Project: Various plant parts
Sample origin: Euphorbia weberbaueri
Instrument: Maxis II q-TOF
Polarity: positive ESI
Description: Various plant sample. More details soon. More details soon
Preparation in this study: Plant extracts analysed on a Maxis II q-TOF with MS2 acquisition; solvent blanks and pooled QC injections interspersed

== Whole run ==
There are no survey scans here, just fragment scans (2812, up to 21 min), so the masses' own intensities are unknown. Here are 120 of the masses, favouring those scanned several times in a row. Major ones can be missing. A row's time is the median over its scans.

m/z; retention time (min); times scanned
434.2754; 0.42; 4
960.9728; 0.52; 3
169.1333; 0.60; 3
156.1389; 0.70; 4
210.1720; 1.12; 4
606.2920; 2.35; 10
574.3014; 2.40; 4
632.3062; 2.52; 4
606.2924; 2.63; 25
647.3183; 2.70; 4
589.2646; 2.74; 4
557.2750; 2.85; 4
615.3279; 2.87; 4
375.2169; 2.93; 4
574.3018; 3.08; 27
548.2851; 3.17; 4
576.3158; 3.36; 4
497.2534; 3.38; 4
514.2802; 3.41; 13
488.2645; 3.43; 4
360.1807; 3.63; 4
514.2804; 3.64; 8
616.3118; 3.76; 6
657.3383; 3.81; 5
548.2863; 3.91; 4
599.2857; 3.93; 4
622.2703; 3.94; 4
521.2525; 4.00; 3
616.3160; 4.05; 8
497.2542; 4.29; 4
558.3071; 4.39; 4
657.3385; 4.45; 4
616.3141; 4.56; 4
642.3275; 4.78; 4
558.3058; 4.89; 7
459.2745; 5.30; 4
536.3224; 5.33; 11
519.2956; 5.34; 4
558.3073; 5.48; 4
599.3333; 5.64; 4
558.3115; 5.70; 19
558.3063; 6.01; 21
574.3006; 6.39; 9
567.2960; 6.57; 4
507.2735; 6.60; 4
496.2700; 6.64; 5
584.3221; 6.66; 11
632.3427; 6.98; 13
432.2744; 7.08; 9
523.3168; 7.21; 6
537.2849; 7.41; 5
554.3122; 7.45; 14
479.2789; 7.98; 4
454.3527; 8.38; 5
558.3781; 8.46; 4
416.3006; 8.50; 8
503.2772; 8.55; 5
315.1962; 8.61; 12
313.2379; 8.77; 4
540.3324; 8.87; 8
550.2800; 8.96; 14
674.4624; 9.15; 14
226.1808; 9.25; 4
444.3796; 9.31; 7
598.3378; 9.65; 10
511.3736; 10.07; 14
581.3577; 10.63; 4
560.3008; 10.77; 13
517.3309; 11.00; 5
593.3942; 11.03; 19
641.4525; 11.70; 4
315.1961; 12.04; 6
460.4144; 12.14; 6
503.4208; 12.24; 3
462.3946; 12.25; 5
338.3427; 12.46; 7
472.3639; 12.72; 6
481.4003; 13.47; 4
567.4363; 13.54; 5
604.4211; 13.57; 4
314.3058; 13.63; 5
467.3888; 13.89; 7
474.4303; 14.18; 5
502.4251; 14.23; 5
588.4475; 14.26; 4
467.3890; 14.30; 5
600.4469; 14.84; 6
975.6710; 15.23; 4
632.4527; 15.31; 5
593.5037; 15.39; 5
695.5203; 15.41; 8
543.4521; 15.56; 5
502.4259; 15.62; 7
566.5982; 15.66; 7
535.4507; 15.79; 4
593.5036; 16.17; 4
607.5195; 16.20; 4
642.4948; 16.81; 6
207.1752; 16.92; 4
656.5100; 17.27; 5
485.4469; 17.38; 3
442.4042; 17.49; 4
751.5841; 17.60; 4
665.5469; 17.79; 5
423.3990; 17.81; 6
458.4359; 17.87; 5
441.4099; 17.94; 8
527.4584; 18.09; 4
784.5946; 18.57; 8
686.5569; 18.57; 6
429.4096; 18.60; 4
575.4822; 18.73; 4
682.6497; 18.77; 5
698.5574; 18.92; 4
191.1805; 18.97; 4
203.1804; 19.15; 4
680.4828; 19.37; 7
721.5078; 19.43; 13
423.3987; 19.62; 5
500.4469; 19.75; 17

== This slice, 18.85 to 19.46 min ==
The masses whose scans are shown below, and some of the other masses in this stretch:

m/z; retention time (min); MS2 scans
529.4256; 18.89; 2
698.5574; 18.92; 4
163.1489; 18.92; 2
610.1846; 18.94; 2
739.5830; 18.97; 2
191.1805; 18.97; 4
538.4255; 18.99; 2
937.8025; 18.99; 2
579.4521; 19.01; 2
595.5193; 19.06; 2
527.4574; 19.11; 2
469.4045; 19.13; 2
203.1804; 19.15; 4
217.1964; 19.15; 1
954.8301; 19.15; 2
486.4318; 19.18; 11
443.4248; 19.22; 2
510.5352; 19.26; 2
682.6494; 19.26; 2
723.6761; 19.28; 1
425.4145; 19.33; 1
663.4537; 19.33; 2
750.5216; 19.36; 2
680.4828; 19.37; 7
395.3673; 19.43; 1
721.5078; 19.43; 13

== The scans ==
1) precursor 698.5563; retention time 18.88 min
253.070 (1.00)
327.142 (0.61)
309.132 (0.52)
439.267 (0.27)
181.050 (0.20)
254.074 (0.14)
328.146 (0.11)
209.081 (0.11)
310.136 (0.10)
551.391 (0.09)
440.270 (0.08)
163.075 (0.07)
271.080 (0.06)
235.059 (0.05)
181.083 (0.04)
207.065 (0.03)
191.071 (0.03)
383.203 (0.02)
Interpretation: Ion C40H76NO8+, likely [M+NH4]+ of C40H72O8; structure open. Confidence 0.85.
Fragment ions: 163.075 C10H11O2+; 181.050 C9H9O4+; 209.081 C11H13O4+; 235.059 C12H11O5+; 253.070 C12H13O6+; 271.080 C12H15O7+; 309.132 C16H21O6+; 327.142 C16H23O7+

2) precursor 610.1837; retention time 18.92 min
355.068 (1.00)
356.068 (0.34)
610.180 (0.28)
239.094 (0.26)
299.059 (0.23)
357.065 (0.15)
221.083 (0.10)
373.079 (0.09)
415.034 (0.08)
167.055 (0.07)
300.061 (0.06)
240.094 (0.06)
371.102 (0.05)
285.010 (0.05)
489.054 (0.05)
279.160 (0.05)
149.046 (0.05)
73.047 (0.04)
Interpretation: Likely siloxane background ion. Confidence 0.95.

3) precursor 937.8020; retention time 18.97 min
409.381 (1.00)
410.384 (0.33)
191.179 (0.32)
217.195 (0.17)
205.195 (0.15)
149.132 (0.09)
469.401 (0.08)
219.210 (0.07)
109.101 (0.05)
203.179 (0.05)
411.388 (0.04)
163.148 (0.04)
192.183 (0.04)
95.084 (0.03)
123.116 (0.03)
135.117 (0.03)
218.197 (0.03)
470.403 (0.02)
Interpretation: Tentative composition C64H105O4+. Confidence 0.53.
Fragment ions: 109.101 C8H13+; 149.132 C11H17+; 163.148 C12H19+; 191.179 C14H23+; 203.179 C15H23+; 205.195 C15H25+; 217.195 C16H25+; 219.210 C16H27+; 409.381 C30H49+; 469.401 C32H53O2+
Possible structures for C32H52O2 [2M+H]+ (probability): CC(=O)OC1CCC2(C)C(CCC3(C)C2CC=C2C4C(C)C(C)CCC4(C)CCC23C)C1(C)C: 0.09; beta-amyrin acetate, CC(=O)OC1CCC2(C)C(CCC3(C)C2CC=C2C4CC(C)(C)CCC4(C)CCC23C)C1(C)C: 0.06; none of these: 0.85

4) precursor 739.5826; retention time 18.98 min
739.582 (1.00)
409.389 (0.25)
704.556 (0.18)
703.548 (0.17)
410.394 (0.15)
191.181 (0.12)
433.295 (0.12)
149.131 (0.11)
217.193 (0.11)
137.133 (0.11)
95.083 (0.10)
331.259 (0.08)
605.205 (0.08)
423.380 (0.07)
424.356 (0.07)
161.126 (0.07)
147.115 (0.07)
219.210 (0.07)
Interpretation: Tentative composition C42H79N2O8+. This ion alone may not settle the call. Confidence 0.81.
Fragment ions: 137.133 C10H17+; 147.115 C11H15+; 149.131 C11H17+; 161.126 C7H17N2O2+; 219.210 C16H27+; 410.394 C26H52NO2+; 423.380 C27H51O3+; 433.295 C21H41N2O7+; 739.582 precursor

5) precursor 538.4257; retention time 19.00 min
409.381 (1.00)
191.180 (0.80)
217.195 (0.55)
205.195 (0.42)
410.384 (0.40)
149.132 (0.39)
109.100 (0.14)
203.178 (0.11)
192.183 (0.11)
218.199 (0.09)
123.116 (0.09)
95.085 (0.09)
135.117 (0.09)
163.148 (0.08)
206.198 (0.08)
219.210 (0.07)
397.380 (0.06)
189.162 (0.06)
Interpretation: Ion C35H56NO3+, likely [M+NH4]+ of C35H52O3; structure open. Confidence 0.93.
Fragment ions: 95.085 C7H11+; 109.100 C8H13+; 123.116 C9H15+; 135.117 C10H15+; 149.132 C11H17+; 163.148 C12H19+; 189.162 C14H21+; 191.180 C14H23+; 203.178 C15H23+; 205.195 C15H25+; 217.195 C16H25+; 219.210 C16H27+; 397.380 C29H49+ (loss of C6H7NO3); 409.381 C30H49+ (loss of C5H7NO3)

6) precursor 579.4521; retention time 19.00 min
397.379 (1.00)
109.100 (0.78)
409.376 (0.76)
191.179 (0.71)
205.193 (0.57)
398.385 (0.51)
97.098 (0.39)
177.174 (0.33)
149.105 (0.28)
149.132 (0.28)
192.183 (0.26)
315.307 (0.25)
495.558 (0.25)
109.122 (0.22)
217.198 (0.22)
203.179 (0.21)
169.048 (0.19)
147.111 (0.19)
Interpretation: Composition C37H59N2O3+; not identified further. This ion alone may not settle the call. Confidence 0.95.
Fragment ions: 109.100 C8H13+; 147.111 C6H15N2O2+; 149.132 C11H17+; 191.179 C14H23+; 203.179 C15H23+; 315.307 C23H39+; 409.376 C25H49N2O2+ (loss of C12H10O)

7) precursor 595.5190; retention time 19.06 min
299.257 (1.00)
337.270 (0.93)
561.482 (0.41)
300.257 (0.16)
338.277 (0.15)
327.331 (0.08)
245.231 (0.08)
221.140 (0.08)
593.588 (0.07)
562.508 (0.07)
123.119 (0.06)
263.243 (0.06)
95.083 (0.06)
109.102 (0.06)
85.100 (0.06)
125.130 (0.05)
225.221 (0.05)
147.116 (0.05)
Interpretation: Low-mass fragments fit 109.102 C8H13+, 85.100 C6H13+. No formula scored well. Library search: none.

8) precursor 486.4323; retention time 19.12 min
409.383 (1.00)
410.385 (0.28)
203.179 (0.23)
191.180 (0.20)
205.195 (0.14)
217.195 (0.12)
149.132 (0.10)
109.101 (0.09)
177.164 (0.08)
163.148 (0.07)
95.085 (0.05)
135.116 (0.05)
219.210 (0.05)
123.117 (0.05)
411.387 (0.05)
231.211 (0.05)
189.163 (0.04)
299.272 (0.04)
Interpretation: Ion C32H56NO2+, likely [M+NH4]+ of C32H52O2; structure open. Confidence 0.92.
Fragment ions: 95.085 C7H11+; 109.101 C8H13+; 123.117 C9H15+; 135.116 C10H15+; 149.132 C11H17+; 163.148 C12H19+; 177.164 C13H21+; 189.163 C14H21+; 191.180 C14H23+; 203.179 C15H23+; 205.195 C15H25+; 217.195 C16H25+; 219.210 C16H27+; 231.211 C17H27+; 299.272 C22H35+ (loss of C10H21NO2); 409.383 C30H49+ (loss of C2H7NO2)
Possible structures for C32H52O2 [M+NH4]+ (probability): lupeol acetate, C=C(C)C1CCC2(C)CCC3(C)C(CCC4C5(C)CCC(OC(C)=O)C(C)(C)C5CCC43C)C12: 0.18; taraxasterol acetate, C=C1CCC2(C)CCC3(C)C(CCC4C5(C)CCC(OC(C)=O)C(C)(C)C5CCC43C)C2C1C: 0.12; Germanicol acetate, CC(=O)OC1CCC2(C)C(CCC3(C)C2CCC2C4=CC(C)(C)CCC4(C)CCC23C)C1(C)C: 0.09; none of these: 0.61

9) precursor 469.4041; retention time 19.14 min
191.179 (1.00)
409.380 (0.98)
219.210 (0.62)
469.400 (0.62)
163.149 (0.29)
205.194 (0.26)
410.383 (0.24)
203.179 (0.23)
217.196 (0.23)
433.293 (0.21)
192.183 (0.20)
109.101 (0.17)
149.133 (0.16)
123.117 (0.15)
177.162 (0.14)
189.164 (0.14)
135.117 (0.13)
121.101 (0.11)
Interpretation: Ion C32H53O2+, likely [M+H]+ of C32H52O2; structure open. Confidence 0.74.
Fragment ions: 109.101 C8H13+; 121.101 C9H13+; 123.117 C9H15+; 135.117 C10H15+; 149.133 C11H17+; 163.149 C12H19+; 177.162 C13H21+; 189.164 C14H21+; 191.179 C14H23+; 203.179 C15H23+; 205.194 C15H25+; 217.196 C16H25+; 219.210 C16H27+; 409.380 C30H49+ (loss of C2H4O2); 469.400 precursor
Possible structures for C32H52O2 [M+H]+ (probability): beta-amyrin acetate, CC(=O)OC1CCC2(C)C(CCC3(C)C2CC=C2C4CC(C)(C)CCC4(C)CCC23C)C1(C)C: 0.07; CC(=O)OC1CCC2(C)C(CCC3(C)C2CC=C2C4C(C)C(C)CCC4(C)CCC23C)C1(C)C: 0.07; none of these: 0.86

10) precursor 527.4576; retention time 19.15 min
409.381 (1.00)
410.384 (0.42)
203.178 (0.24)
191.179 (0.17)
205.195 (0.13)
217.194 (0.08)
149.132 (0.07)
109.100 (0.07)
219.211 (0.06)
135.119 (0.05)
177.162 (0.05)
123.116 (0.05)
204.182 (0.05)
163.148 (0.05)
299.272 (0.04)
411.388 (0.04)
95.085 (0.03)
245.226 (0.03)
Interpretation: Composition C34H59N2O2+; not identified further. This ion alone may not settle the call. Confidence 0.94.
Fragment ions: 109.100 C8H13+; 123.116 C9H15+; 149.132 C11H17+; 163.148 C12H19+; 177.162 C13H21+; 191.179 C14H23+; 203.178 C15H23+; 205.195 C15H25+; 217.194 C16H25+; 219.211 C16H27+

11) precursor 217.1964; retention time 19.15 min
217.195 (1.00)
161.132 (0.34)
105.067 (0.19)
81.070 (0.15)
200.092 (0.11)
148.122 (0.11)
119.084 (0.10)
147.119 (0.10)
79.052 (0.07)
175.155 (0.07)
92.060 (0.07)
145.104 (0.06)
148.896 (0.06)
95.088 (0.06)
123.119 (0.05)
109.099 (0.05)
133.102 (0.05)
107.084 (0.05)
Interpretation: Tentative composition C16H25+.

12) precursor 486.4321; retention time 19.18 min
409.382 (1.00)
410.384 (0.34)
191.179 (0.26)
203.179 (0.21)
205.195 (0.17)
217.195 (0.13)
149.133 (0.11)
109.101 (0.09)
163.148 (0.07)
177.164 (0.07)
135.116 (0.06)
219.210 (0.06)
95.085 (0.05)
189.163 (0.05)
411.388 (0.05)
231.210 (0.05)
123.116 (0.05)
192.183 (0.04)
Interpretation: Ion C32H56NO2+, likely [M+NH4]+ of C32H52O2; structure open. Confidence 0.92. Class: Prenol lipids.
Fragment ions: 95.085 C7H11+; 109.101 C8H13+; 123.116 C9H15+; 135.116 C10H15+; 149.133 C11H17+; 163.148 C12H19+; 177.164 C13H21+; 189.163 C14H21+; 191.179 C14H23+; 203.179 C15H23+; 205.195 C15H25+; 217.195 C16H25+; 219.210 C16H27+; 231.210 C17H27+; 409.382 C30H49+ (loss of C2H7NO2)
Possible structures for C32H52O2 [M+NH4]+ (probability): lupeol acetate, C=C(C)C1CCC2(C)CCC3(C)C(CCC4C5(C)CCC(OC(C)=O)C(C)(C)C5CCC43C)C12: 0.19; taraxasterol acetate, C=C1CCC2(C)CCC3(C)C(CCC4C5(C)CCC(OC(C)=O)C(C)(C)C5CCC43C)C2C1C: 0.12; Germanicol acetate, CC(=O)OC1CCC2(C)C(CCC3(C)C2CCC2C4=CC(C)(C)CCC4(C)CCC23C)C1(C)C: 0.09; none of these: 0.60

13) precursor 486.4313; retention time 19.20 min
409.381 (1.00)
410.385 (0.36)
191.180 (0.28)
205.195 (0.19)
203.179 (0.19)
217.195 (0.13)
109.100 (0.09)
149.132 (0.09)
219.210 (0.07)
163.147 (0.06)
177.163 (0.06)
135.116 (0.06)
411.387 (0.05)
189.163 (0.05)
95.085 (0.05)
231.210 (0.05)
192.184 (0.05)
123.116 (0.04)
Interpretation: Ion C32H56NO2+, likely [M+NH4]+ of C32H52O2; structure open. Confidence 0.92. Class: Prenol lipids.
Fragment ions: 95.085 C7H11+; 109.100 C8H13+; 123.116 C9H15+; 135.116 C10H15+; 149.132 C11H17+; 163.147 C12H19+; 177.163 C13H21+; 189.163 C14H21+; 191.180 C14H23+; 203.179 C15H23+; 205.195 C15H25+; 217.195 C16H25+; 219.210 C16H27+; 231.210 C17H27+; 409.381 C30H49+ (loss of C2H7NO2)
Possible structures for C32H52O2 [M+NH4]+ (probability): lupeol acetate, C=C(C)C1CCC2(C)CCC3(C)C(CCC4C5(C)CCC(OC(C)=O)C(C)(C)C5CCC43C)C12: 0.19; taraxasterol acetate, C=C1CCC2(C)CCC3(C)C(CCC4C5(C)CCC(OC(C)=O)C(C)(C)C5CCC43C)C2C1C: 0.12; Germanicol acetate, CC(=O)OC1CCC2(C)C(CCC3(C)C2CCC2C4=CC(C)(C)CCC4(C)CCC23C)C1(C)C: 0.09; none of these: 0.60

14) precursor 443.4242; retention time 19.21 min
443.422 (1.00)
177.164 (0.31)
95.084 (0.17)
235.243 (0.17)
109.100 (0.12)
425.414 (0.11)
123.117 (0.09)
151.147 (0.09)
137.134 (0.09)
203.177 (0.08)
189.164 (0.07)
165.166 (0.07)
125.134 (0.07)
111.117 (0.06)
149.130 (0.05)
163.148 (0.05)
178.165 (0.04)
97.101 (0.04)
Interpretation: Ion C31H55O+, likely [M+H]+ of C31H54O; structure open. Confidence 0.83.
Fragment ions: 95.084 C7H11+; 97.101 C7H13+; 109.100 C8H13+; 111.117 C8H15+; 123.117 C9H15+; 137.134 C10H17+; 151.147 C11H19+; 163.148 C12H19+; 177.164 C13H21+; 189.164 C14H21+; 203.177 C15H23+; 235.243 C17H31+; 425.414 C31H53+ (loss of H2O); 443.422 precursor

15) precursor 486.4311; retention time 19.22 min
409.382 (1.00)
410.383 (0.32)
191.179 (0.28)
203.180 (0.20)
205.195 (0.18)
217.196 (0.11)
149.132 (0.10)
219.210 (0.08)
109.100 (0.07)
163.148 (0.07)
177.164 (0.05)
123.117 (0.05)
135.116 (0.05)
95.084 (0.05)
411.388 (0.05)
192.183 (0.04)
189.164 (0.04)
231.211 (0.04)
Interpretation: Ion C32H56NO2+, likely [M+NH4]+ of C32H52O2; structure open. Confidence 0.93.
Fragment ions: 95.084 C7H11+; 109.100 C8H13+; 123.117 C9H15+; 135.116 C10H15+; 149.132 C11H17+; 163.148 C12H19+; 177.164 C13H21+; 189.164 C14H21+; 191.179 C14H23+; 203.180 C15H23+; 205.195 C15H25+; 217.196 C16H25+; 219.210 C16H27+; 409.382 C30H49+ (loss of C2H7NO2)
Possible structures for C32H52O2 [M+NH4]+ (probability): lupeol acetate, C=C(C)C1CCC2(C)CCC3(C)C(CCC4C5(C)CCC(OC(C)=O)C(C)(C)C5CCC43C)C12: 0.19; taraxasterol acetate, C=C1CCC2(C)CCC3(C)C(CCC4C5(C)CCC(OC(C)=O)C(C)(C)C5CCC43C)C2C1C: 0.12; Germanicol acetate, CC(=O)OC1CCC2(C)C(CCC3(C)C2CCC2C4=CC(C)(C)CCC4(C)CCC23C)C1(C)C: 0.09; none of these: 0.60

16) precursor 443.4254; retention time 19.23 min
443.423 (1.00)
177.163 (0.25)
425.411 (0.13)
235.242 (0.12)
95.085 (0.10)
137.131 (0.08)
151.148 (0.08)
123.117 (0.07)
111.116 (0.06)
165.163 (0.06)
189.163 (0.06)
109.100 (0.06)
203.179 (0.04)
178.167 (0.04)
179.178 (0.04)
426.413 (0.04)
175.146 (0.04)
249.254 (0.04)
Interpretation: Ion C31H55O+, likely [M+H]+ of C31H54O; structure open. Confidence 0.83.
Fragment ions: 95.085 C7H11+; 109.100 C8H13+; 111.116 C8H15+; 123.117 C9H15+; 137.131 C10H17+; 151.148 C11H19+; 165.163 C12H21+; 175.146 C13H19+; 177.163 C13H21+; 179.178 C13H23+; 189.163 C14H21+; 203.179 C15H23+; 235.242 C17H31+; 425.411 C31H53+ (loss of H2O); 443.423 precursor

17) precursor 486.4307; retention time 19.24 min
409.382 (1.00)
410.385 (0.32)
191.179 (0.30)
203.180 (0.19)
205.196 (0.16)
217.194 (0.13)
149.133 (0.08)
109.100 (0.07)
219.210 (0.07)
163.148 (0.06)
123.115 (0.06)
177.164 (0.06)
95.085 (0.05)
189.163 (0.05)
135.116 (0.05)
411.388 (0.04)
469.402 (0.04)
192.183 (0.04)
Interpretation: Ion C32H56NO2+, likely [M+NH4]+ of C32H52O2; structure open. Confidence 0.93. Class: Prenol lipids.
Fragment ions: 95.085 C7H11+; 109.100 C8H13+; 123.115 C9H15+; 135.116 C10H15+; 149.133 C11H17+; 163.148 C12H19+; 177.164 C13H21+; 189.163 C14H21+; 191.179 C14H23+; 203.180 C15H23+; 205.196 C15H25+; 217.194 C16H25+; 219.210 C16H27+; 409.382 C30H49+ (loss of C2H7NO2); 469.402 C32H53O2+ (loss of NH3)
Possible structures for C32H52O2 [M+NH4]+ (probability): lupeol acetate, C=C(C)C1CCC2(C)CCC3(C)C(CCC4C5(C)CCC(OC(C)=O)C(C)(C)C5CCC43C)C12: 0.19; taraxasterol acetate, C=C1CCC2(C)CCC3(C)C(CCC4C5(C)CCC(OC(C)=O)C(C)(C)C5CCC43C)C2C1C: 0.12; Germanicol acetate, CC(=O)OC1CCC2(C)C(CCC3(C)C2CCC2C4=CC(C)(C)CCC4(C)CCC23C)C1(C)C: 0.09; none of these: 0.60

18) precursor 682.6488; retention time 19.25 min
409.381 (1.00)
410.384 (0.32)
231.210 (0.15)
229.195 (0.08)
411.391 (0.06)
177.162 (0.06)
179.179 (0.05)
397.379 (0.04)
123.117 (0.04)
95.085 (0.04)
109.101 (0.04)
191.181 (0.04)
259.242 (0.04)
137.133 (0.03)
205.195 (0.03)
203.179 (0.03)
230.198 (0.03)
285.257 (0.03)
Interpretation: Ion C46H84NO2+, likely [M+NH4]+ of C46H80O2; structure open. Confidence 0.93.
Fragment ions: 95.085 C7H11+; 109.101 C8H13+; 123.117 C9H15+; 177.162 C13H21+; 179.179 C13H23+; 229.195 C17H25+; 231.210 C17H27+; 397.379 C29H49+; 409.381 C30H49+

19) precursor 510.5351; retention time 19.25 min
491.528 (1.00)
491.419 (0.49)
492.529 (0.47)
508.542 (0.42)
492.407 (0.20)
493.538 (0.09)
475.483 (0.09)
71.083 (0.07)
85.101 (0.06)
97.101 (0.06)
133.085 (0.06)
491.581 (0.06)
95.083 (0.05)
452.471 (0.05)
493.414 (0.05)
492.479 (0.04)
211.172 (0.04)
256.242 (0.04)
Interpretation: Low-mass fragments fit 97.101 C7H13+, 85.101 C6H13+. No formula scored well. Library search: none.

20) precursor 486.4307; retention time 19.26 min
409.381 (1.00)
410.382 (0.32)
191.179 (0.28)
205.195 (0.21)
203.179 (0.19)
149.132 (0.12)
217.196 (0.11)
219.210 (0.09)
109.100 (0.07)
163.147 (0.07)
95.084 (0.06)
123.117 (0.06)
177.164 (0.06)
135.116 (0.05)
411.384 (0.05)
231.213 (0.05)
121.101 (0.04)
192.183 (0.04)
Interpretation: Ion C32H56NO2+, likely [M+NH4]+ of C32H52O2; structure open. Confidence 0.93.
Fragment ions: 95.084 C7H11+; 109.100 C8H13+; 121.101 C9H13+; 123.117 C9H15+; 135.116 C10H15+; 149.132 C11H17+; 163.147 C12H19+; 177.164 C13H21+; 191.179 C14H23+; 203.179 C15H23+; 205.195 C15H25+; 217.196 C16H25+; 219.210 C16H27+; 409.381 C30H49+ (loss of C2H7NO2)
Possible structures for C32H52O2 [M+NH4]+ (probability): lupeol acetate, C=C(C)C1CCC2(C)CCC3(C)C(CCC4C5(C)CCC(OC(C)=O)C(C)(C)C5CCC43C)C12: 0.19; taraxasterol acetate, C=C1CCC2(C)CCC3(C)C(CCC4C5(C)CCC(OC(C)=O)C(C)(C)C5CCC43C)C2C1C: 0.12; Germanicol acetate, CC(=O)OC1CCC2(C)C(CCC3(C)C2CCC2C4=CC(C)(C)CCC4(C)CCC23C)C1(C)C: 0.09; none of these: 0.60

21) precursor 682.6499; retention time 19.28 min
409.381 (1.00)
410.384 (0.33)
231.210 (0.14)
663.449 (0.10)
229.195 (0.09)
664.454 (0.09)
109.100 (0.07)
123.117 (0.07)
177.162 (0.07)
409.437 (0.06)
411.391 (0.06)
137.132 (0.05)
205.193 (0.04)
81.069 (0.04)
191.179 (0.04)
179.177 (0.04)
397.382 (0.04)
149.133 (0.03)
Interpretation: Ion C46H84NO2+, likely [M+NH4]+ of C46H80O2; structure open. Confidence 0.92.
Fragment ions: 81.069 C6H9+; 109.100 C8H13+; 123.117 C9H15+; 137.132 C10H17+; 177.162 C13H21+; 205.193 C15H25+; 229.195 C17H25+; 231.210 C17H27+; 409.381 C30H49+; 409.437 C28H57O+

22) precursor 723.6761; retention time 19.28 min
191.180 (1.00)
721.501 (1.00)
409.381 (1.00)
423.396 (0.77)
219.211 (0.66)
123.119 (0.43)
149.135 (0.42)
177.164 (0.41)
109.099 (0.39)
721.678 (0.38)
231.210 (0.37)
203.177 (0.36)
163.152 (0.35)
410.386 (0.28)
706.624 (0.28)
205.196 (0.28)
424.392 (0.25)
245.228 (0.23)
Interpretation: Tentative composition C48H87N2O2+. This ion alone may not settle the call. Confidence 0.90.
Fragment ions: 109.099 C8H13+; 177.164 C13H21+; 191.180 C14H23+; 205.196 C15H25+; 219.211 C16H27+; 231.210 C17H27+; 245.228 C18H29+; 424.392 C30H50N+

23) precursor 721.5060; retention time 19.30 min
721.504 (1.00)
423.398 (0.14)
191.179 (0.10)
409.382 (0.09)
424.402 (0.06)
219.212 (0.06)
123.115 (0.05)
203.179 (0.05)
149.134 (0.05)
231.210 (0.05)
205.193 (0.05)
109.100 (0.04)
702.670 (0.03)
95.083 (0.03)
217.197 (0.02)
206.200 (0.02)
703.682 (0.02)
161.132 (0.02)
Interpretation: Low-mass fragments fit 149.134 C11H17+. No formula scored well. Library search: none.

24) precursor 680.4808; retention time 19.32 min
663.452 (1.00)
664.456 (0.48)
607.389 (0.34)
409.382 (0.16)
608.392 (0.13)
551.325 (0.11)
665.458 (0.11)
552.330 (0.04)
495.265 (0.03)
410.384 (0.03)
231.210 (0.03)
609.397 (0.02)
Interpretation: Tentatively Tris(2,4-di-tert-butylphenyl)phosphate, CC(C)(C)c1ccc(OP(=O)(Oc2ccc(C(C)(C)C)cc2C(C)(C)C)Oc2ccc(C(C)(C)C)cc2C(C)(C)C)c(C(C)(C)C)c1 (C42H63O4P, [M+NH4]+). Confidence 0.66.
Fragment ions: 409.382 C30H49+; 551.325 C34H48O4P+ (loss of C8H19N); 607.389 C38H56O4P+ (loss of C4H11N); 663.452 C42H64O4P+ (loss of NH3)
Possible structures for C42H63O4P [M+NH4]+ (probability): Tris(2,4-di-tert-butylphenyl)phosphate, CC(C)(C)c1ccc(OP(=O)(Oc2ccc(C(C)(C)C)cc2C(C)(C)C)Oc2ccc(C(C)(C)C)cc2C(C)(C)C)c(C(C)(C)C)c1: 0.66; none of these: 0.34

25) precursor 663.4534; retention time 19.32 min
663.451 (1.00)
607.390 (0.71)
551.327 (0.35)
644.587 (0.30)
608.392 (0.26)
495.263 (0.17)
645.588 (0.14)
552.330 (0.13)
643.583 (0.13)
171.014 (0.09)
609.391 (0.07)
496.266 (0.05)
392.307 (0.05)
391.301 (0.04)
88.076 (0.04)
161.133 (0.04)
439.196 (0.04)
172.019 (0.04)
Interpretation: Elutes with scan 24, and together they fit one molecule, C42H63O4P, as [M+NH4]+ there and [M+H]+ here. Likely Tris(2,4-di-tert-butylphenyl)phosphate, CC(C)(C)c1ccc(OP(=O)(Oc2ccc(C(C)(C)C)cc2C(C)(C)C)Oc2ccc(C(C)(C)C)cc2C(C)(C)C)c(C(C)(C)C)c1 (C42H63O4P, [M+H]+). This scan alone may not settle the call. Confidence 0.82.
Fragment ions: 161.133 C12H17+; 495.263 C30H40O4P+ (loss of C12H24); 551.327 C34H48O4P+ (loss of C8H16); 607.390 C38H56O4P+ (loss of C4H8); 663.451 precursor
Possible structures for C42H63O4P [M+H]+ (probability): Tris(2,4-di-tert-butylphenyl)phosphate, CC(C)(C)c1ccc(OP(=O)(Oc2ccc(C(C)(C)C)cc2C(C)(C)C)Oc2ccc(C(C)(C)C)cc2C(C)(C)C)c(C(C)(C)C)c1: 0.82; none of these: 0.18

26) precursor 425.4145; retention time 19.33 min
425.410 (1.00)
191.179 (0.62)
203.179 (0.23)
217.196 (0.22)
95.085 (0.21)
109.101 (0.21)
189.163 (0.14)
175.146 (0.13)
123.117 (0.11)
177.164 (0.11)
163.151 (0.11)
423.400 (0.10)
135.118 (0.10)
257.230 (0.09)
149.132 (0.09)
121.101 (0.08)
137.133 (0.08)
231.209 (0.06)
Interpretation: Tentative formulas, best first: C31H53+, score 0.73. If C31H53+: fragments: 231.209 C17H27+, 217.196 C16H25+, 203.179 C15H23+, 191.179 C14H23+, 189.163 C14H21+, 177.164 C13H21+, 175.146 C13H19+, 149.132 C11H17+, 137.133 C10H17+, 135.118 C10H15+, 123.117 C9H15+, 121.101 C9H13+, 109.101 C8H13+, 95.085 C7H11+. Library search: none.

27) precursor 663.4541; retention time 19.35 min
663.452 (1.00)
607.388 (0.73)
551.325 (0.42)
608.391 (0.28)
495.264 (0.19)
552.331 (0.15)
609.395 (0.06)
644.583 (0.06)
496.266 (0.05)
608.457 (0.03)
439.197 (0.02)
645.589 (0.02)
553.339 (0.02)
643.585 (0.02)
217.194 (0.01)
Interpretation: Elutes with scan 24, and together they fit one molecule, C42H63O4P, as [M+NH4]+ there and [M+H]+ here. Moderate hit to Tris(2,4-di-tert-butylphenyl)phosphate, CC(C)(C)c1ccc(OP(=O)(Oc2ccc(C(C)(C)C)cc2C(C)(C)C)Oc2ccc(C(C)(C)C)cc2C(C)(C)C)c(C(C)(C)C)c1; C42H63O4P as [M+H]+. The formula is firmer than the structure.
Fragment ions: 495.264 C30H40O4P+ (loss of C12H24); 551.325 C34H48O4P+ (loss of C8H16); 553.339 C34H50O4P+ (loss of C8H14); 607.388 C38H56O4P+ (loss of C4H8); 663.452 precursor

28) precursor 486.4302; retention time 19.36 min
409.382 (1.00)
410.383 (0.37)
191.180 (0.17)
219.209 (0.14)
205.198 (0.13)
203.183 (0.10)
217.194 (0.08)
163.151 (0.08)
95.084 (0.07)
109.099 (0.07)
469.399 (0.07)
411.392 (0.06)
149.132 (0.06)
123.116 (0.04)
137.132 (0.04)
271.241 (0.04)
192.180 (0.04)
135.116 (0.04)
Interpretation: Ion C32H56NO2+, likely [M+NH4]+ of C32H52O2; structure open. Confidence 0.93.
Fragment ions: 95.084 C7H11+; 109.099 C8H13+; 123.116 C9H15+; 137.132 C10H17+; 149.132 C11H17+; 191.180 C14H23+; 217.194 C16H25+; 219.209 C16H27+; 409.382 C30H49+ (loss of C2H7NO2); 469.399 C32H53O2+ (loss of NH3)
Possible structures for C32H52O2 [M+NH4]+ (probability): lupeol acetate, C=C(C)C1CCC2(C)CCC3(C)C(CCC4C5(C)CCC(OC(C)=O)C(C)(C)C5CCC43C)C12: 0.19; taraxasterol acetate, C=C1CCC2(C)CCC3(C)C(CCC4C5(C)CCC(OC(C)=O)C(C)(C)C5CCC43C)C2C1C: 0.12; Germanicol acetate, CC(=O)OC1CCC2(C)C(CCC3(C)C2CCC2C4=CC(C)(C)CCC4(C)CCC23C)C1(C)C: 0.09; none of these: 0.60

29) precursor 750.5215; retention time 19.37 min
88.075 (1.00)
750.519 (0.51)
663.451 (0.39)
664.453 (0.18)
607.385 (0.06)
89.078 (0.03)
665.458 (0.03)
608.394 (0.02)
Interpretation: Low-mass fragments fit 88.075 C4H10NO+. Tentative formulas, best first: C39H77NO10P+, score 0.09. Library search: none.

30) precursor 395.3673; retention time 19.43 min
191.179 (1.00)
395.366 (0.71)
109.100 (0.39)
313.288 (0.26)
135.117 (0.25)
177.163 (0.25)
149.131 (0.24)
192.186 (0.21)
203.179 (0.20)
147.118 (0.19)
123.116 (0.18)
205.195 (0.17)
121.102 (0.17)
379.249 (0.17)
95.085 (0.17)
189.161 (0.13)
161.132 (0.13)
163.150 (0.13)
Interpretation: Tentative composition C29H47+. Confidence 0.82.
Fragment ions: 95.085 C7H11+; 109.100 C8H13+; 121.102 C9H13+; 123.116 C9H15+; 135.117 C10H15+; 147.118 C11H15+; 149.131 C11H17+; 161.132 C12H17+; 163.150 C12H19+; 177.163 C13H21+; 189.161 C14H21+; 191.179 C14H23+; 203.179 C15H23+ (loss of C14H24); 205.195 C15H25+ (loss of C14H22); 313.288 C23H37+ (loss of C6H10); 395.366 precursor

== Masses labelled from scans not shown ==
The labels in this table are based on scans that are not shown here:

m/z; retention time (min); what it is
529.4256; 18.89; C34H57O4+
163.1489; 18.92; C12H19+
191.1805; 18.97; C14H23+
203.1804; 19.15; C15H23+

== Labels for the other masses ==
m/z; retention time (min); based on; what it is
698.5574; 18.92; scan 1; probably C40H72O8 [M+NH4]+
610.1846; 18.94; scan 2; probably a siloxane background ion
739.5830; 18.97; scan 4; tentatively C42H79N2O8+
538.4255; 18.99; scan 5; probably C35H52O3 [M+NH4]+
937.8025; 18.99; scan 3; tentatively C64H105O4+
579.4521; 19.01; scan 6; probably C37H59N2O3+
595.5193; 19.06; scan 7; not assigned
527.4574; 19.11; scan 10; probably C34H59N2O2+
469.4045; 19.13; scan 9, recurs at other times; probably C32H52O2 [M+H]+ (perhaps background, or a peak's tail)
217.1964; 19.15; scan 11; tentatively C16H25+
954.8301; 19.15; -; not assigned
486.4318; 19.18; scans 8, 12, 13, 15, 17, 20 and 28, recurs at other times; probably C32H52O2 [M+NH4]+ (perhaps background, or a peak's tail)
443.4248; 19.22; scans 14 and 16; probably C31H54O [M+H]+
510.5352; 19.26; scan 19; not assigned
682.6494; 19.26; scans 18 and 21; probably C46H80O2 [M+NH4]+
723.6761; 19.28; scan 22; tentatively C48H87N2O2+
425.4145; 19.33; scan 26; not assigned
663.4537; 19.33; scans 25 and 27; likely Tris(2,4-di-tert-butylphenyl)phosphate, C42H63O4P [M+H]+, usually a lab contaminant
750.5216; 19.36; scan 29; not assigned
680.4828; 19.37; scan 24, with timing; probably [M+NH4]+ of the molecule that gives 663.4537 (likely Tris(2,4-di-tert-butylphenyl)phosphate), usually a lab contaminant
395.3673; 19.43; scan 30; tentatively C29H47+
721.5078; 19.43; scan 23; not assigned

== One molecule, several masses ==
- At 19.33 min, 2 masses probably come from one molecule, likely Tris(2,4-di-tert-butylphenyl)phosphate (C42H63O4P), usually a lab contaminant: 663.4537 [M+H]+ and 680.4828 [M+NH4]+.